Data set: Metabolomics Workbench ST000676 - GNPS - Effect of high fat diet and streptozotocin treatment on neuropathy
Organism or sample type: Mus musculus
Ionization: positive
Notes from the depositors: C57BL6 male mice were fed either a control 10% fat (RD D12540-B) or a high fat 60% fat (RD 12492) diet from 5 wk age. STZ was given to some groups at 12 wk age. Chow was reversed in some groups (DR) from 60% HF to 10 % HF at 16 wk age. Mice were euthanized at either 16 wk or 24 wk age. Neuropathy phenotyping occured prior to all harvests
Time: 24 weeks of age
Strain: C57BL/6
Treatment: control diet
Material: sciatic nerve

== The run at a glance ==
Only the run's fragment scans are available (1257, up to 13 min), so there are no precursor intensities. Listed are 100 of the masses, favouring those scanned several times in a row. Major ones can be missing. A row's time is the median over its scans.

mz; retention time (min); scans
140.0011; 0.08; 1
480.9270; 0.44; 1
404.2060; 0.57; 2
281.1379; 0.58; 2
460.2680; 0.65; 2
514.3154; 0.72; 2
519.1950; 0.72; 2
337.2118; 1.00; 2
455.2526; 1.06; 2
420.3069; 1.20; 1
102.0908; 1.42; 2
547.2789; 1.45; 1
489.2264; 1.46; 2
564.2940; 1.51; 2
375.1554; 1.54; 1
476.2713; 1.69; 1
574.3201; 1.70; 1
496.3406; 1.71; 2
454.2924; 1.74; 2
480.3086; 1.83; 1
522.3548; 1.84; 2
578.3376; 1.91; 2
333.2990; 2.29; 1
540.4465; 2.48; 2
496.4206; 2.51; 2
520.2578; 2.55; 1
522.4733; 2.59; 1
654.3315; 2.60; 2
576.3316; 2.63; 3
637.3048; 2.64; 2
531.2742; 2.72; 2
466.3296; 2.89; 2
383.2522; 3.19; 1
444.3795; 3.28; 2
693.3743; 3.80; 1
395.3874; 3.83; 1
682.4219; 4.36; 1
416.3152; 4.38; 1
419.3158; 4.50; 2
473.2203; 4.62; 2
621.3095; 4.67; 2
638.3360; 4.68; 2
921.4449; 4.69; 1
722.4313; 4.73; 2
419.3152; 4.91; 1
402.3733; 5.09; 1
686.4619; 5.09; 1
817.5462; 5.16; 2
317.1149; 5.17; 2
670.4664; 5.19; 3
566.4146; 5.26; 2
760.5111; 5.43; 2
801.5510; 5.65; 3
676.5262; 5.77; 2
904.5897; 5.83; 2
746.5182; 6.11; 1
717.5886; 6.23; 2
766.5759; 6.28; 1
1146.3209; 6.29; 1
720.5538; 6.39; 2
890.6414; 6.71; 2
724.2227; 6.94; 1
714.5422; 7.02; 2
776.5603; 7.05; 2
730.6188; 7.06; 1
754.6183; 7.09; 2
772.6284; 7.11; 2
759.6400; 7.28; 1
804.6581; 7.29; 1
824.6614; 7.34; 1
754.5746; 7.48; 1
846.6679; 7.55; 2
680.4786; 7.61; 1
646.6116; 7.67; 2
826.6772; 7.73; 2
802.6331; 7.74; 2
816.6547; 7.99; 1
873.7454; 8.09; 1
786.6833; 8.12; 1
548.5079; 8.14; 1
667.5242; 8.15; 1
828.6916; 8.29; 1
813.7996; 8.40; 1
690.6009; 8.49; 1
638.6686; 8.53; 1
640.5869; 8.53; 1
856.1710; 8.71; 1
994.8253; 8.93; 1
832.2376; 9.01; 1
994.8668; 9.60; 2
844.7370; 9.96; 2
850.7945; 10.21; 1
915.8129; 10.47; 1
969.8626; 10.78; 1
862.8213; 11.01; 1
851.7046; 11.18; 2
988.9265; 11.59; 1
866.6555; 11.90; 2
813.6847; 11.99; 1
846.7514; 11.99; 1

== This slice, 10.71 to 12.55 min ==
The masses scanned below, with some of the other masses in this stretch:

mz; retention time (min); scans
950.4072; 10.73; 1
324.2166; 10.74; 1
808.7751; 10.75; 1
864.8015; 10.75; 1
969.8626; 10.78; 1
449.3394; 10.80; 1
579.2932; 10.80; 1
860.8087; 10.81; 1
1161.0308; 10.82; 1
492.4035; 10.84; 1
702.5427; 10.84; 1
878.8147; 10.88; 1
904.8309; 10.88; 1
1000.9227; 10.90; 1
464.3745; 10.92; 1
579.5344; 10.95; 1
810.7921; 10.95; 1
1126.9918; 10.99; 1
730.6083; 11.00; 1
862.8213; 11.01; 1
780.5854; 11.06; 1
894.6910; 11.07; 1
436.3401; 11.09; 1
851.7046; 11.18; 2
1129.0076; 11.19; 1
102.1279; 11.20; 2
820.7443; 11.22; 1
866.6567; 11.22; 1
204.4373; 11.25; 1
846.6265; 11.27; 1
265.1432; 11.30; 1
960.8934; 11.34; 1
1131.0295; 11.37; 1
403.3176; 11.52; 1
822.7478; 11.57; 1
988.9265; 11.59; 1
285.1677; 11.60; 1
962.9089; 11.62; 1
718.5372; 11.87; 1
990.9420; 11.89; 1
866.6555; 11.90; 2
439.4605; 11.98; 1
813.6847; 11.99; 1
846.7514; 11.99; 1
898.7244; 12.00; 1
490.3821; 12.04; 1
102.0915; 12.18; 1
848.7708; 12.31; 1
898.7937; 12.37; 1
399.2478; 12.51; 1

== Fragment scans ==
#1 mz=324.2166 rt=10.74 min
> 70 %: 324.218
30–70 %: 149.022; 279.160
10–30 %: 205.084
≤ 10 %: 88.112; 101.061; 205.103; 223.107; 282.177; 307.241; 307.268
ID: Ion formula probably C18H30NO4+. The call may need more than this one scan.

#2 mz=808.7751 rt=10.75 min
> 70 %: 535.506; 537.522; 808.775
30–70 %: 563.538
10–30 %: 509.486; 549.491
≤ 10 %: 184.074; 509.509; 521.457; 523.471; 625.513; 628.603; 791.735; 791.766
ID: Ion C51H102NO5+, likely [M+NH4]+ of C51H98O5; structure open. Confidence 0.99. Likely class: Glycerolipids.
Fragment ions:
- 535.506 = C35H67O3+
- 537.522 = C35H69O3+
- 563.538 = C37H71O3+
- 808.775 = C51H102NO5+ precursor

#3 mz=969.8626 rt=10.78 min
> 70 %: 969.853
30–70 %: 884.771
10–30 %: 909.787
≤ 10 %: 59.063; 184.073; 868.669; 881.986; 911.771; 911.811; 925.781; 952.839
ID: Ion formula probably C61H113N2O6+. This ion alone may not settle the call. Confidence 0.84.
Fragment ions:
- 884.771 = C56H102NO6+ loss of C5H11N
- 909.787 = C59H105O6+ loss of C2H8N2
- 911.811 = C58H107N2O5+ loss of C3H6O
- 969.853 = C61H113N2O6+ precursor

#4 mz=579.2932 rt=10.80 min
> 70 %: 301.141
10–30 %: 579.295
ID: Ion formula probably C32H44NaO8+. Confidence 0.64.

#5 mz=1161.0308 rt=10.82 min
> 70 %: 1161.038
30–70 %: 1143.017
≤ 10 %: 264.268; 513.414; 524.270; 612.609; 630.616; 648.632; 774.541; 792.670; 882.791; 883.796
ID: Ion C72H138NO9+, likely [M+H]+ of C72H137NO9; structure open. Confidence 0.74.
Fragment ions:
- 792.670 = C48H90NO7+
- 1143.017 = C72H136NO8+ loss of H2O
- 1161.038 = C72H138NO9+ precursor

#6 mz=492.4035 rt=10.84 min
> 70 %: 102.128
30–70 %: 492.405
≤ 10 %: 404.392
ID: Ion formula probably C30H54NO4+. Confidence 0.74.
Fragment ions:
- 102.128 = C6H16N+
- 492.405 = C30H54NO4+ precursor

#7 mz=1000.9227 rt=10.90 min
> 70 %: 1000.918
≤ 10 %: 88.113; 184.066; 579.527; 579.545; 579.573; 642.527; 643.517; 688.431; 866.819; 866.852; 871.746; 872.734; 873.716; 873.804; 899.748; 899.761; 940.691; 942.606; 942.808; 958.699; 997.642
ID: Ion formula probably C64H122NO6+. This scan alone may not settle the call.

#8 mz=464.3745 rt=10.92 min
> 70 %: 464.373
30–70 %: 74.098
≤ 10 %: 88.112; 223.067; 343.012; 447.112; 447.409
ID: Ion formula probably C28H50NO4+. This scan alone may not settle the call.

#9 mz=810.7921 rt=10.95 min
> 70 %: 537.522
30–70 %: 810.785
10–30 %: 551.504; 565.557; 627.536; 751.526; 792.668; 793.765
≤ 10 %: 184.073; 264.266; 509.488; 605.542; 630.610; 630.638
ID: Ion C51H104NO5+, likely [M+NH4]+ of C51H100O5; structure open. Confidence 0.92. Likely class: Glycerolipids.
Fragment ions:
- 537.522 = C35H69O3+
- 565.557 = C37H73O3+
- 793.765 = C51H101O5+ loss of NH3
- 810.785 = C51H104NO5+ precursor

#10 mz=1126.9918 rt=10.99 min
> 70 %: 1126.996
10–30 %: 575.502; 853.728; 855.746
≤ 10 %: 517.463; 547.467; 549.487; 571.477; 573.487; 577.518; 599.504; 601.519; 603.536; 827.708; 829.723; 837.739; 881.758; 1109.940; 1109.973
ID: Ion formula probably C71H132NO8+. Confidence 0.67.
Fragment ions:
- 827.708 = C53H95O6+
- 829.723 = C53H97O6+
- 853.728 = C55H97O6+
- 855.746 = C55H99O6+
- 881.758 = C57H101O6+
- 1109.973 = C71H129O8+ loss of NH3
- 1126.996 = C71H132NO8+ precursor

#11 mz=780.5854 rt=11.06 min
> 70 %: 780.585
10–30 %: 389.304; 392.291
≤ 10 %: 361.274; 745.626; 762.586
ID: Ion formula probably C45H83NO7P+. This scan alone may not settle the call. Confidence 0.77.
Fragment ions:
- 389.304 = C25H41O3+
- 392.291 = C20H43NO4P+
- 780.585 = C45H83NO7P+ precursor

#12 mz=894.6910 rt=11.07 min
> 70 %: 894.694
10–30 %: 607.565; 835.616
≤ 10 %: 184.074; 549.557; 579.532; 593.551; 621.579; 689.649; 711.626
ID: Probably PC 42:1, C50H98NO8P, as [M+Na]+. Confidence 0.73.
Fragment ions:
- 549.557 = C37H73O2+
- 593.551 = C38H73O4+
- 835.616 = C47H89NaO8P+ loss of C3H9N
- 894.694 = C50H98NNaO8P+ precursor

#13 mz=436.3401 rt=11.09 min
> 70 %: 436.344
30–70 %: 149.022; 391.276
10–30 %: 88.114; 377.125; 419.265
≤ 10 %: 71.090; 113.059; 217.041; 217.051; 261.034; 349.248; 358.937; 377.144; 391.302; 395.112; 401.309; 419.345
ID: The ion is C26H46NO4+. This scan alone may not settle the call.

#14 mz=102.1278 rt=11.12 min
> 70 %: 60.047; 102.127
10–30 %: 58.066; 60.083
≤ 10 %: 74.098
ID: Ion formula probably C6H16N+. Possibly formed in the source.

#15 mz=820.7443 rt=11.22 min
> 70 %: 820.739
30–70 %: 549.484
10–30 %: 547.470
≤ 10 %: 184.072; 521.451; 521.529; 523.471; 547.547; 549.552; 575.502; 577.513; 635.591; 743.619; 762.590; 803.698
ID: Ion C51H98NO6+, likely [M+NH4]+ of C51H94O6; structure open. Confidence 0.98. Likely class: Glycerolipids.
Fragment ions:
- 521.529 = C35H69O2+
- 523.471 = C33H63O4+
- 547.470 = C35H63O4+
- 549.484 = C35H65O4+
- 575.502 = C37H67O4+
- 820.739 = C51H98NO6+ precursor

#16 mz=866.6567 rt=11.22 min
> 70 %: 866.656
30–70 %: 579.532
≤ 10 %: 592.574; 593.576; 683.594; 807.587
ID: Probably PC 40:1, C48H94NO8P, as [M+Na]+. Confidence 0.76.
Fragment ions:
- 592.574 = C40H75NNa+
- 807.587 = C45H85NaO8P+ loss of C3H9N
- 866.656 = C48H94NNaO8P+ precursor

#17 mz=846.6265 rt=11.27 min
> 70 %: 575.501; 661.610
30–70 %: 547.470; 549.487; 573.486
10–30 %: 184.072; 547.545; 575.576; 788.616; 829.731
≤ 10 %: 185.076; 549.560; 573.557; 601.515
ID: Ion C46H89NO10P+, likely [M+H]+ of C46H88NO10P; structure open. Confidence 0.87.
Fragment ions:
- 184.072 = C5H15NO4P+
- 547.470 = C35H63O4+
- 547.545 = C37H71O2+
- 549.487 = C35H65O4+
- 549.560 = C37H73O2+
- 573.486 = C37H65O4+
- 573.557 = C39H73O2+
- 575.501 = C37H67O4+
- 575.576 = C39H75O2+
- 601.515 = C39H69O4+
- 661.610 = C43H81O4+
- 788.616 = C44H87NO8P+ loss of C2H2O2

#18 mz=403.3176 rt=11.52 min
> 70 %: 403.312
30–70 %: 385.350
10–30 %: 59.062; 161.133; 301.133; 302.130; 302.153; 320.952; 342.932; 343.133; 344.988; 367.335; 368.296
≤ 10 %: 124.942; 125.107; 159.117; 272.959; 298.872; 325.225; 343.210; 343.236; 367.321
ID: Small ions: 161.133 C12H17+, 159.117 C12H15+, 125.107 C7H13N2+.

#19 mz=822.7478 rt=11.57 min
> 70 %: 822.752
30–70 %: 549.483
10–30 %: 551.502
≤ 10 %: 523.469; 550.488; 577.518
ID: Ion C51H100NO6+, likely [M+NH4]+ of C51H96O6; structure open. Confidence 0.98.
Fragment ions:
- 523.469 = C33H63O4+
- 549.483 = C35H65O4+
- 551.502 = C35H67O4+
- 577.518 = C37H69O4+
- 822.752 = C51H100NO6+ precursor

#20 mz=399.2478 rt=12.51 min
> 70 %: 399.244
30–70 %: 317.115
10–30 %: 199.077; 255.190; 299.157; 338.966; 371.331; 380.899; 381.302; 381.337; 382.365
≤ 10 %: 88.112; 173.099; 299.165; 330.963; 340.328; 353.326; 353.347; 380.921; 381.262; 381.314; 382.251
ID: Small ions: 88.112 C5H14N+.

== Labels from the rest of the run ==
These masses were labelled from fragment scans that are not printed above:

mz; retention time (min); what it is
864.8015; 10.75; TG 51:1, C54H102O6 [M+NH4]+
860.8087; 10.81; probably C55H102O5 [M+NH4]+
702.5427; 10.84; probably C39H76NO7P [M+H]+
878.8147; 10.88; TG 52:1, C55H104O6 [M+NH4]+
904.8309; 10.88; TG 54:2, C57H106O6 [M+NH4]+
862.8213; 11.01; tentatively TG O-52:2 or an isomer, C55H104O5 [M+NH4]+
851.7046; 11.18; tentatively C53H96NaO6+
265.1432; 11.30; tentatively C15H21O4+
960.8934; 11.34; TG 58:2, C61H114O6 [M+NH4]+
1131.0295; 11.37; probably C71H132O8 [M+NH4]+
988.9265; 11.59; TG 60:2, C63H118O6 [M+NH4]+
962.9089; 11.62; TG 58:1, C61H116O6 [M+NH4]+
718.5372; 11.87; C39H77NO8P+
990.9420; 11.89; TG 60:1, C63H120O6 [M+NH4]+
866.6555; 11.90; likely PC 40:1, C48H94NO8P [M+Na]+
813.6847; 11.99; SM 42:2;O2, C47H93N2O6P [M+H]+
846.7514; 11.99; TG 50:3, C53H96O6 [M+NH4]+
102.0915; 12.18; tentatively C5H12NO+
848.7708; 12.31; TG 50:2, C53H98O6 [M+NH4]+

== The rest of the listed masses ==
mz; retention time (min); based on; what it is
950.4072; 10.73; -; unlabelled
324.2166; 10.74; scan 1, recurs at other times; tentatively C18H30NO4+ (perhaps background, or a peak's tail)
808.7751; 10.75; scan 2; probably C51H98O5 [M+NH4]+
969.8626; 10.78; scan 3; tentatively C61H113N2O6+
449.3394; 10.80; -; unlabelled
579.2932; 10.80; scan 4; tentatively C32H44NaO8+
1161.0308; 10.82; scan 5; probably C72H137NO9 [M+H]+
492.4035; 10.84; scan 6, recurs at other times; tentatively C30H54NO4+ (perhaps background, or a peak's tail)
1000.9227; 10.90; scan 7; tentatively C64H122NO6+
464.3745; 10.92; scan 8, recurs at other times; tentatively C28H50NO4+ (perhaps background, or a peak's tail)
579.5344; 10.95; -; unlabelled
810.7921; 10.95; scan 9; probably C51H100O5 [M+NH4]+
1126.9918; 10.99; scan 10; tentatively C71H132NO8+
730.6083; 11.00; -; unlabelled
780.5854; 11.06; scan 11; tentatively C45H83NO7P+
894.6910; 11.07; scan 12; likely PC 42:1, C50H98NO8P [M+Na]+
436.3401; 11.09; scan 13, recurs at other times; probably C26H46NO4+ (perhaps background, or a peak's tail)
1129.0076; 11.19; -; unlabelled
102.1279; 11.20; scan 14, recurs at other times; tentatively C6H16N+ (perhaps background, or a peak's tail)
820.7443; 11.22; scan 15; probably C51H94O6 [M+NH4]+
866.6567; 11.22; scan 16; likely PC 40:1, C48H94NO8P [M+Na]+
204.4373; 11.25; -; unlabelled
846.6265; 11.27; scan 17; probably C46H88NO10P [M+H]+
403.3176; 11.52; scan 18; unlabelled
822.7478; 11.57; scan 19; probably C51H96O6 [M+NH4]+
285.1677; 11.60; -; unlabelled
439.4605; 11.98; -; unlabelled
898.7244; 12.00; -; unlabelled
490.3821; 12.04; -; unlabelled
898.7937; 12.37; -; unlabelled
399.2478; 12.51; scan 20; unlabelled